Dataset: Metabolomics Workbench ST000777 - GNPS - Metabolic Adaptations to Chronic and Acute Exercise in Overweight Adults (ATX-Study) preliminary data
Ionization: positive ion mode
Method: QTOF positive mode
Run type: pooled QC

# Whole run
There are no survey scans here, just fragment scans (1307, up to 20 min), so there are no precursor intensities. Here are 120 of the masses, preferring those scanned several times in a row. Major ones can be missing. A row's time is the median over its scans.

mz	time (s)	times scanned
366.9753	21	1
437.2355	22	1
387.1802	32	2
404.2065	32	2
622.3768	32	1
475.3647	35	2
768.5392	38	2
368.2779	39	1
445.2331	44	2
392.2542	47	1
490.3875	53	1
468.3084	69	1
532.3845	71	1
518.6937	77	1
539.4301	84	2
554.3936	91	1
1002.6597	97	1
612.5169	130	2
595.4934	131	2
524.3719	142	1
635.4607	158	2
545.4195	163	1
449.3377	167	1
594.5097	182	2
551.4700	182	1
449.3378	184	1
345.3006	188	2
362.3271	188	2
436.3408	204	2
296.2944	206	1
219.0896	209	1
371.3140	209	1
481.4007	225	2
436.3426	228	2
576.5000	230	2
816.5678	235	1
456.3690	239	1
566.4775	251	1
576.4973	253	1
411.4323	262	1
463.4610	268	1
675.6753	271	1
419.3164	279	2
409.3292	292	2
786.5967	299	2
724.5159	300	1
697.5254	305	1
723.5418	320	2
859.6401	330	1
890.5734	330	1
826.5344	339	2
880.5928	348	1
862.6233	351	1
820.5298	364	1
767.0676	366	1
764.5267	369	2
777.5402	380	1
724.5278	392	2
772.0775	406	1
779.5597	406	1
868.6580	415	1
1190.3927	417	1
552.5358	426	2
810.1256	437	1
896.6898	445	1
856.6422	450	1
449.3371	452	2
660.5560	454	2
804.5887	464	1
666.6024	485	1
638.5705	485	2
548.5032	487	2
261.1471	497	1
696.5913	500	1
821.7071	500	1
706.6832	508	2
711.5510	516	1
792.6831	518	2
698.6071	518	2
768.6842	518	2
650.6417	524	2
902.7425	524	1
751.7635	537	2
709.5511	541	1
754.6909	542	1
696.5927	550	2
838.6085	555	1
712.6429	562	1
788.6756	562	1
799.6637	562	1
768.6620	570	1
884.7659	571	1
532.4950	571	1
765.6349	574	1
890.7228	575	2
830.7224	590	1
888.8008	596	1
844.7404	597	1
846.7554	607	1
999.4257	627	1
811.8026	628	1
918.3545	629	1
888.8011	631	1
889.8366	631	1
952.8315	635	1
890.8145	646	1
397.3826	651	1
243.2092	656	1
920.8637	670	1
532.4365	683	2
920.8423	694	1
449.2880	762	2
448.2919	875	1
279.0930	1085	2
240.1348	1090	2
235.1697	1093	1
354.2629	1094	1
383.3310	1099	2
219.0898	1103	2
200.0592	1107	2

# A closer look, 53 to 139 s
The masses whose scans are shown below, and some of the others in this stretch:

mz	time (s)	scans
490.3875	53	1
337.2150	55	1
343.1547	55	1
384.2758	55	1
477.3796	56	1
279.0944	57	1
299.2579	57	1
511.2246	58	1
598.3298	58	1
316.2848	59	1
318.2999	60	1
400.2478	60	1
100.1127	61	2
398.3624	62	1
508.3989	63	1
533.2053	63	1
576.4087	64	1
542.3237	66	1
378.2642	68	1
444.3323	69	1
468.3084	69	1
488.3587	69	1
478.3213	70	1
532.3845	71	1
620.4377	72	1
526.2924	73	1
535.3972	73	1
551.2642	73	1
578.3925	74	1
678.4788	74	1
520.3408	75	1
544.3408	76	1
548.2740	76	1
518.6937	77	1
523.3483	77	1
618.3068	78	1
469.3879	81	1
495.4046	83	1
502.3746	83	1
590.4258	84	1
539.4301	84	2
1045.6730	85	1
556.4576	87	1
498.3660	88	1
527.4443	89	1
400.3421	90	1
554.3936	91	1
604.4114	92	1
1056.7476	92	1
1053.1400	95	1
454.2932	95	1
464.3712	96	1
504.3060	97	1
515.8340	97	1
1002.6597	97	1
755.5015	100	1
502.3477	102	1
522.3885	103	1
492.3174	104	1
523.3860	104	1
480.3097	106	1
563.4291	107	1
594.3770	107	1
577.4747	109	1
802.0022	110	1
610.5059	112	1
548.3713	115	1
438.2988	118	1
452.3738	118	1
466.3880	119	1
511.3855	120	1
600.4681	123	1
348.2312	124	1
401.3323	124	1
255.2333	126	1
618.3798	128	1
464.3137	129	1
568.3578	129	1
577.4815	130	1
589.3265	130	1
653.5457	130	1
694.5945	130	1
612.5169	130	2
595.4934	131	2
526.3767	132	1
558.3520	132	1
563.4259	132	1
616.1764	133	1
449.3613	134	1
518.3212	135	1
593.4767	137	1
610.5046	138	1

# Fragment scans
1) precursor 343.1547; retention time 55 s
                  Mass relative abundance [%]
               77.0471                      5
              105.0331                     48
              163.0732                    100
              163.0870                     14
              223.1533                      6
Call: Tentatively Di(propylene glycol) dibenzoate, CC(COCC(C)OC(=O)c1ccccc1)OC(=O)c1ccccc1 (C20H22O5, [M+H]+). Much of the strong signal is not assigned to this ion.

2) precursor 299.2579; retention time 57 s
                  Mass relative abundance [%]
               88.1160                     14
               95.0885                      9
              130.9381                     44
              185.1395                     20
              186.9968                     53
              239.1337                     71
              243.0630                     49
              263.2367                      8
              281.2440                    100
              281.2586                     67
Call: Ion C18H35O3+, likely [M+H]+ of C18H34O3; structure open.

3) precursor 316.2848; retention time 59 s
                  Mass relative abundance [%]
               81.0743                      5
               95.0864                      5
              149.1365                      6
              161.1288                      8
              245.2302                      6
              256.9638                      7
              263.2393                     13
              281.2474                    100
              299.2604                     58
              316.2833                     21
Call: Comes out with scan 2, and together they fit one molecule, C18H34O3, as [M+H]+ there and [M+NH4]+ here. So this ion is probably C18H38NO3+.
Ranked candidates for C18H34O3 [M+NH4]+:
- 10-Oxooctadecanoic acid, CCCCCCCCC(=O)CCCCCCCCC(=O)O, p=19%
- FA 18:1+1O, CCCCCCCCC1OC1CCCCCCCC(=O)O, p=13%
- 9-Oxooctadecanoic acid, CCCCCCCCCC(=O)CCCCCCCC(=O)O, p=10%
- 8-oxo-octadecanoic acid, CCCCCCCCCCC(=O)CCCCCCC(=O)O, p=3%
- 12-Oxooctadecanoic acid, CCCCCCC(=O)CCCCCCCCCCC(=O)O, p=3%
- something else, p=52%
Assigned peaks:
- 316.2833 precursor
- 299.2604 C18H35O3+ (loss of NH3)
- 281.2474 C18H33O2+ (loss of H2O + NH3)
- 95.0864 C7H11+

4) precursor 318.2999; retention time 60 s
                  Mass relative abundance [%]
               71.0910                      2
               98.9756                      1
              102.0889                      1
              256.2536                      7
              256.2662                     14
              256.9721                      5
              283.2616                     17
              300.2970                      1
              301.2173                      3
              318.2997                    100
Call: Best ion formula, uncertain: C18H40NO3+. This scan alone may not settle the call.

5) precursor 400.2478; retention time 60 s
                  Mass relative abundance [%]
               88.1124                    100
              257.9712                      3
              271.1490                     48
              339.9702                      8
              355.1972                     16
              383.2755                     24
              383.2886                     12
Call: Small ions: 88.1124 C5H14N+. Formula candidates: C24H34NO4+, score 0.25.

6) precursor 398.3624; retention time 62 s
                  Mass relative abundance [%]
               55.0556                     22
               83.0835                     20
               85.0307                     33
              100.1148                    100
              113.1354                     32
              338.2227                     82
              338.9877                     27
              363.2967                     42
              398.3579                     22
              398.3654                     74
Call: The ion is C24H48NO3+.

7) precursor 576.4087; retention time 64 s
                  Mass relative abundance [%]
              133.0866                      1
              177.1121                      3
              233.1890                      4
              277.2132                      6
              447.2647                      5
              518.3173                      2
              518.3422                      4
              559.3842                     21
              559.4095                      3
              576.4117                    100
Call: Neutral losses: NH3 to 559.3842. Formula candidates: C28H59NNaO9+, score 0.18.

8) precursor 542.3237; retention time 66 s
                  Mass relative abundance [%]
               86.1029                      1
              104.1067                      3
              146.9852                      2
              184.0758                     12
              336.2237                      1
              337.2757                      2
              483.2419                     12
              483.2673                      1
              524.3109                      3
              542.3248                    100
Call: Best ion formula, uncertain: C28H49NO7P+. Confidence 0.57. Class: Glycerophospholipids.
Assigned peaks:
- 542.3248 precursor
- 337.2757 C21H37O3+
- 184.0758 C12H10NO+
- 146.9852 C4H4O4P+
- 104.1067 C5H14NO+

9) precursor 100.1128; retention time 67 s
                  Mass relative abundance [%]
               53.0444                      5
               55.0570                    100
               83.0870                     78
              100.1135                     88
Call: The ion is C6H14N+.

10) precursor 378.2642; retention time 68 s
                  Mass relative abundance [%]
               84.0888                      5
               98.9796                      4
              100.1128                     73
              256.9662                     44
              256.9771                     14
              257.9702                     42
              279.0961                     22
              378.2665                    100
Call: Ion C22H36NO4+, likely [M+H]+ of C22H35NO4; structure open.

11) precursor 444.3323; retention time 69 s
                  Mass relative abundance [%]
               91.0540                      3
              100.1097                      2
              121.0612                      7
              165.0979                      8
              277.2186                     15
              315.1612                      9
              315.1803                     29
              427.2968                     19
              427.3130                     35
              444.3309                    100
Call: The ion is C24H46NO6+. This scan alone may not settle the call.

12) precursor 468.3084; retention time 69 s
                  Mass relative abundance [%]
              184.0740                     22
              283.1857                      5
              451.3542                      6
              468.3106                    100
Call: The ion is C22H47NO7P+. Confidence 1.00. Class: Glycerophospholipids.
Assigned peaks:
- 468.3106 precursor
- 184.0740 C5H15NO4P+

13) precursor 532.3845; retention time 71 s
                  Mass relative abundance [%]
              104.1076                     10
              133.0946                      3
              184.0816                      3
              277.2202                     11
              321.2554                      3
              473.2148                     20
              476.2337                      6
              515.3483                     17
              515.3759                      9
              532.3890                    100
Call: Best ion formula, uncertain: C28H54NO8+. This scan alone may not settle the call.

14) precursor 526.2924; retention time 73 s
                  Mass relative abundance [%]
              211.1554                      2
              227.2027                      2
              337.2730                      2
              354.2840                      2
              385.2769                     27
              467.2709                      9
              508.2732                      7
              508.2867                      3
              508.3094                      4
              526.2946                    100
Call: [M+H]+ of LPE 22:6, C27H44NO7P (rule-based lipid annotation).
Assigned peaks:
- 526.2946 precursor
- 508.2867 C27H43NO6P+ (loss of H2O)
- 385.2769 C25H37O3+
- 337.2730 C21H37O3+

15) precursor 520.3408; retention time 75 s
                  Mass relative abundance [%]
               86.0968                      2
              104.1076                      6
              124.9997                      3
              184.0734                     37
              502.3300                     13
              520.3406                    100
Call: lysophosphatidylcholine; LPC 18:2; C26H50NO7P; [M+H]+.
Assigned peaks:
- 520.3406 precursor
- 502.3300 C26H49NO6P+ (loss of H2O)
- 184.0734 C5H15NO4P+
- 124.9997 C2H6O4P+
- 104.1076 C5H14NO+
- 86.0968 C5H12N+

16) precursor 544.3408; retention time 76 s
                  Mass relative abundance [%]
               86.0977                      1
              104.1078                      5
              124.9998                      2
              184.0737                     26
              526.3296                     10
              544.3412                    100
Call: Lipid: LPC 20:4 (C28H50NO7P, [M+H]+).
Assigned peaks:
- 544.3412 precursor
- 526.3296 C28H49NO6P+ (loss of H2O)
- 184.0737 C5H15NO4P+
- 124.9998 C2H6O4P+
- 104.1078 C5H14NO+

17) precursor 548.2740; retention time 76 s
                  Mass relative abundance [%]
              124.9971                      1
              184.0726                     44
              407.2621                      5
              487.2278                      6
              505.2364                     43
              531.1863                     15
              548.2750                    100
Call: Comes out with scan 14, and together they fit one molecule, C27H44NO7P, as [M+H]+ there and [M+Na]+ here. That would make the ion C27H44NNaO7P+.
Assigned peaks:
- 548.2750 precursor
- 505.2364 C25H39NaO7P+ (loss of C2H5N)

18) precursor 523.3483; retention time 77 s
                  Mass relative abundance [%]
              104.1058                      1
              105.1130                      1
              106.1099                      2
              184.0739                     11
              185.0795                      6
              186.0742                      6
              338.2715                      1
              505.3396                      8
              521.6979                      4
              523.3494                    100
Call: Neutral losses: H2O to 505.3396. Small ions: 105.1130 C3H13N4+.

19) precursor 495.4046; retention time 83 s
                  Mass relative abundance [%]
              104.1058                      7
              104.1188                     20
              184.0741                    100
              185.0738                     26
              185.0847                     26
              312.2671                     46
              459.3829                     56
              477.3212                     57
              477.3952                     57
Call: Neutral losses: H2O to 477.3952, 2 H2O to 459.3829. Small ions: 104.1188 C4H14N3+.

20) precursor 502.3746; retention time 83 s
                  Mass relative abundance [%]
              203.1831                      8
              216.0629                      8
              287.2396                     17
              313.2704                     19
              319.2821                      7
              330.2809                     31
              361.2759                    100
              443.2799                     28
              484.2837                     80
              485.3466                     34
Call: Best ion formula, uncertain: C27H52NO7+. This scan alone may not settle the call.

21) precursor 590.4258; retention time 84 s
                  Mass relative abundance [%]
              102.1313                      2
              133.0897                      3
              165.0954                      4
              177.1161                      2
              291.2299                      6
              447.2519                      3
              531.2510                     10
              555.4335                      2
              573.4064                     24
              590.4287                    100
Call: Best ion formula, uncertain: C31H60NO9+. This scan alone may not settle the call.

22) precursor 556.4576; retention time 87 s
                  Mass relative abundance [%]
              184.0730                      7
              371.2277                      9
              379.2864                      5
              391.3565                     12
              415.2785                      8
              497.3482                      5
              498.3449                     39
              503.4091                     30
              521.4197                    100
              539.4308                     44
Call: Best ion formula, uncertain: C32H62NO6+. Confidence 0.59.
Ranked candidates for C32H58O6 [M+NH4]+:
- 13,20-dioxodotriacontanedioic acid, O=C(O)CCCCCCCCCCCC(=O)CCCCCCC(=O)CCCCCCCCCCCC(=O)O, p=34%
- something else, p=66%
Assigned peaks:
- 539.4308 C32H59O6+ (loss of NH3)
- 521.4197 C32H57O5+ (loss of H2O + NH3)
- 503.4091 C32H55O4+ (loss of 2 H2O + NH3)
- 391.3565 C26H47O2+

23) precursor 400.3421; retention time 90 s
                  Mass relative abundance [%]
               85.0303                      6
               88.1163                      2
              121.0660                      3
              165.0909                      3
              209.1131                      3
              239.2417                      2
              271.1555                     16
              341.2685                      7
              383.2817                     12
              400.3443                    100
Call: Best ion formula, uncertain: C23H46NO4+. This spectrum alone may not be enough to confirm it.

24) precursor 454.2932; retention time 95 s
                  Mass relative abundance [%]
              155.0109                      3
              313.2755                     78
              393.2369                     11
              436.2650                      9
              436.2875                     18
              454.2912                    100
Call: [M+H]+ of LPE 16:0, C21H44NO7P (rule-based lipid annotation). The spectrum gives chain length, not branching or attachment site.
Assigned peaks:
- 454.2912 precursor
- 313.2755 C19H37O3+

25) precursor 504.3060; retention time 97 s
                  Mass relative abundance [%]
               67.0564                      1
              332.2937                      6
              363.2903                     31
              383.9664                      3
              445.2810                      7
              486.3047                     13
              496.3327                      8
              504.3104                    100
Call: [M+H]+ of LPE 20:3, C25H46NO7P (rule-based lipid annotation). The chain is known only by its carbons and double bonds.
Assigned peaks:
- 504.3104 precursor
- 363.2903 C23H39O3+

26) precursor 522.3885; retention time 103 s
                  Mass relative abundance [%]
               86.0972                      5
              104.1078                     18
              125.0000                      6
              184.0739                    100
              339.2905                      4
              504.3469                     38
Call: Small ions: 104.1078 C5H14NO+, 86.0972 C5H12N+. Commonly read as 104.1078 (choline), though other structures fit.

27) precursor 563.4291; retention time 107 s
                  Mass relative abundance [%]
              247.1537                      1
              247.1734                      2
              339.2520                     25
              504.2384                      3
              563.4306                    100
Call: Best ion formula, uncertain: C32H60NaO6+. This ion alone may not settle the call. Confidence 0.75.

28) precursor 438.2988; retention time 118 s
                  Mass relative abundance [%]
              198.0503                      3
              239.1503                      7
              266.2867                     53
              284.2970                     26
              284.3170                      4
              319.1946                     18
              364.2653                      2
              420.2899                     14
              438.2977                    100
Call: Best ion formula, uncertain: C21H45NO6P+. This scan alone may not settle the call.

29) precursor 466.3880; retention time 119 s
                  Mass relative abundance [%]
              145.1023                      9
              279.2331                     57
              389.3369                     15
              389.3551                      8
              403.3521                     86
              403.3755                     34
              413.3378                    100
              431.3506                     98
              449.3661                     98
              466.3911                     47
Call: Best ion formula, uncertain: C28H52NO4+. This spectrum alone may not be enough to confirm it. Confidence 0.60.
Assigned peaks:
- 466.3911 precursor
- 449.3661 C28H49O4+ (loss of NH3)
- 431.3506 C28H47O3+ (loss of H2O + NH3)
- 279.2331 C18H31O2+
- 145.1023 C11H13+

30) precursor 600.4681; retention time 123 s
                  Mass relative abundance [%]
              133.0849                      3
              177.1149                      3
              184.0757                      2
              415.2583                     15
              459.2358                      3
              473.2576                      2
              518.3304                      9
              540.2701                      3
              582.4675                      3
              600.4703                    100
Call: The ion is C30H66NO10+.

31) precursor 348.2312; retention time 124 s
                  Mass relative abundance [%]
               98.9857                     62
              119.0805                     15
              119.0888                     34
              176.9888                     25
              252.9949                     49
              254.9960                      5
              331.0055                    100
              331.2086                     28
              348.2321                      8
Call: The ion is C24H30NO+. This scan alone may not settle the call. Much of the strong signal is not assigned to this ion.

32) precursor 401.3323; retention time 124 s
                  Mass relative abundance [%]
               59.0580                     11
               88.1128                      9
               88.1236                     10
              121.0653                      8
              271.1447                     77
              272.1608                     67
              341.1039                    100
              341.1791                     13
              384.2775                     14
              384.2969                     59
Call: Small ions: 121.0653 C8H9O+, 88.1128 C5H14N+.

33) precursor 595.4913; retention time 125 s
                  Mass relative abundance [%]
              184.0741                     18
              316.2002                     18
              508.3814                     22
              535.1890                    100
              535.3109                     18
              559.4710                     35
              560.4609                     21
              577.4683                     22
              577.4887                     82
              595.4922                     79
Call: Best ion formula, uncertain: C36H67O6+. This scan alone may not settle the call.

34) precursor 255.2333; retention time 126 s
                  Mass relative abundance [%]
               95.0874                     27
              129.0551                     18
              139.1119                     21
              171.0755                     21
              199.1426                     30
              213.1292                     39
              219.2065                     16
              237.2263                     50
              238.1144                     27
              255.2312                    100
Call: Unknown.

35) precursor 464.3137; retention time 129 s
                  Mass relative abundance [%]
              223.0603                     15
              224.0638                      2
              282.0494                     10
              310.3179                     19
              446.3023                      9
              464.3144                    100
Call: Best ion formula, uncertain: C23H47NO6P+.

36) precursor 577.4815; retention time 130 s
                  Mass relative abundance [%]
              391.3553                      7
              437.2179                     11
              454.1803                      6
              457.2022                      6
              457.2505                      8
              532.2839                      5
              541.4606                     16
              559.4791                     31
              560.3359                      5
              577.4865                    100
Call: Best ion formula, uncertain: C36H65O5+.

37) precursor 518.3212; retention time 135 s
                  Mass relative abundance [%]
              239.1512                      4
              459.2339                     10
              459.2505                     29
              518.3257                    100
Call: Tentatively the lipid LPC 16:0 or its isomer PC O-16:0 (C24H50NO7P, [M+Na]+). Confidence 0.53.
Assigned peaks:
- 518.3257 precursor
- 459.2505 C21H41NaO7P+ (loss of C3H9N)

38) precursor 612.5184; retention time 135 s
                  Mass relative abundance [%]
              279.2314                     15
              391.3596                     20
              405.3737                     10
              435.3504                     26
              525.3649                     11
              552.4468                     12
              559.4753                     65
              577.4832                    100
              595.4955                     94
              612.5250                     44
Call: Ion C36H70NO6+, likely [M+NH4]+ of C36H66O6; structure open. Confidence 0.84.
Assigned peaks:
- 612.5250 precursor
- 595.4955 C36H67O6+ (loss of NH3)
- 577.4832 C36H65O5+ (loss of H2O + NH3)
- 559.4753 C36H63O4+ (loss of 2 H2O + NH3)
- 405.3737 C27H49O2+
- 391.3596 C26H47O2+
- 279.2314 C18H31O2+

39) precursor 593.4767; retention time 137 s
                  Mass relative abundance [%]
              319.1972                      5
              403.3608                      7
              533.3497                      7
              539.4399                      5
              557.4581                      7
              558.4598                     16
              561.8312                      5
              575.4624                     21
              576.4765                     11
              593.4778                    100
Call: Best ion formula, uncertain: C36H65O6+.

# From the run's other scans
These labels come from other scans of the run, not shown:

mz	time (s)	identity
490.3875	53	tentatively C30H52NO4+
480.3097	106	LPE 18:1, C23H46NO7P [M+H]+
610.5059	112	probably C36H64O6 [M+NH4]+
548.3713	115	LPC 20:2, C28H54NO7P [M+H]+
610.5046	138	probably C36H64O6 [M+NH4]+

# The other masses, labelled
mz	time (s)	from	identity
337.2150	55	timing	probably [M+K]+ of the molecule that gives 299.2579 (C18H34O3)
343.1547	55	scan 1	tentatively Di(propylene glycol) dibenzoate, C20H22O5 [M+H]+ (the spectrum may be mixed), usually a lab contaminant
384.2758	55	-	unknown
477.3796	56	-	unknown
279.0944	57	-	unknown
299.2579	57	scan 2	probably C18H34O3 [M+H]+
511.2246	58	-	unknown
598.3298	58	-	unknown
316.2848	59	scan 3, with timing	probably [M+NH4]+ of the molecule that gives 299.2579 (C18H34O3)
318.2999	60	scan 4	tentatively C18H40NO3+
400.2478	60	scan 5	unknown
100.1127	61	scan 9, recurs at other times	probably C6H14N+ (perhaps background, or a peak's tail)
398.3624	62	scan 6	probably C24H48NO3+
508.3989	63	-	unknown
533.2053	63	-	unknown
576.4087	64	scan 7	unknown
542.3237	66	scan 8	tentatively C28H49NO7P+
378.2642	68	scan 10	probably C22H35NO4 [M+H]+
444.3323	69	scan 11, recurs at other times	probably C24H46NO6+ (perhaps background, or a peak's tail)
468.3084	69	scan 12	C22H47NO7P+
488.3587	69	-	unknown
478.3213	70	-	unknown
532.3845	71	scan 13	tentatively C28H54NO8+
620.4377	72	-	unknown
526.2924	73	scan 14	LPE 22:6, C27H44NO7P [M+H]+
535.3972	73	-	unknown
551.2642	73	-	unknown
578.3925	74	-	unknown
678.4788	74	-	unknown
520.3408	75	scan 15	LPC 18:2, C26H50NO7P [M+H]+
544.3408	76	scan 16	LPC 20:4, C28H50NO7P [M+H]+
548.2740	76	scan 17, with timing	probably [M+Na]+ of the molecule that gives 526.2924 (LPE 22:6)
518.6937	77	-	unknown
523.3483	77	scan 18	unknown
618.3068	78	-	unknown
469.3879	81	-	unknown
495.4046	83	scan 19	unknown
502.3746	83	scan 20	tentatively C27H52NO7+
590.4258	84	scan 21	tentatively C31H60NO9+
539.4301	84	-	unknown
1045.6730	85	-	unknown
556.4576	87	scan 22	tentatively C32H62NO6+
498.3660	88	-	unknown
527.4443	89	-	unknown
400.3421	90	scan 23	tentatively C23H46NO4+
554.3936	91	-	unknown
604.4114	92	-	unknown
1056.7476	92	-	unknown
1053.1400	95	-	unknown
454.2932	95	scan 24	LPE 16:0, C21H44NO7P [M+H]+
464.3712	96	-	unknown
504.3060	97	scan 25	LPE 20:3, C25H46NO7P [M+H]+
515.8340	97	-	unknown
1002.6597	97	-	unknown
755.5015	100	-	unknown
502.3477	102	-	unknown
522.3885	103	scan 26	unknown
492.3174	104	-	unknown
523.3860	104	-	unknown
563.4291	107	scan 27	tentatively C32H60NaO6+
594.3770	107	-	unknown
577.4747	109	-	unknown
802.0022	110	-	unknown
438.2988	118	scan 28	tentatively C21H45NO6P+
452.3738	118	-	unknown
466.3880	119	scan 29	tentatively C28H52NO4+
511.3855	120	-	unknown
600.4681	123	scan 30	probably C30H66NO10+
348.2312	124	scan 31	probably C24H30NO+ (the spectrum may be mixed)
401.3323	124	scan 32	unknown
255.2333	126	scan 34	unknown
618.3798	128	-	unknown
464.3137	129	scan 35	tentatively C23H47NO6P+
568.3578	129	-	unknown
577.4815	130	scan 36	tentatively C36H65O5+
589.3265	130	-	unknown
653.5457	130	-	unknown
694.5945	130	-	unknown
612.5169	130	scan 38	probably C36H66O6 [M+NH4]+
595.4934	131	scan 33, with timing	probably [M+H]+ of the molecule that gives 612.5169 (C36H66O6)
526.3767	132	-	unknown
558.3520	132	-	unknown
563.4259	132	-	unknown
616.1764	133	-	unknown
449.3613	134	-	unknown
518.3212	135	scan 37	tentatively LPC 16:0 or its isomer PC O-16:0, C24H50NO7P [M+Na]+
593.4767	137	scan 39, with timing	probably [M+H]+ of the molecule that gives 610.5046 (C36H64O6)

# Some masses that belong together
- At 57 s, 3 masses probably come from one molecule, C18H34O3: 299.2579 [M+H]+, 316.2848 [M+NH4]+ and 337.2150 [M+K]+.
- At 73 s, 2 masses probably come from one molecule, LPE 22:6 (C27H44NO7P): 526.2924 [M+H]+ and 548.2740 [M+Na]+.
- At 130 s, 2 masses probably come from one molecule, C36H66O6: 612.5169 [M+NH4]+ and 595.4934 [M+H]+.
- At 138 s, 2 masses probably come from one molecule, C36H64O6: 610.5046 [M+NH4]+ and 593.4767 [M+H]+.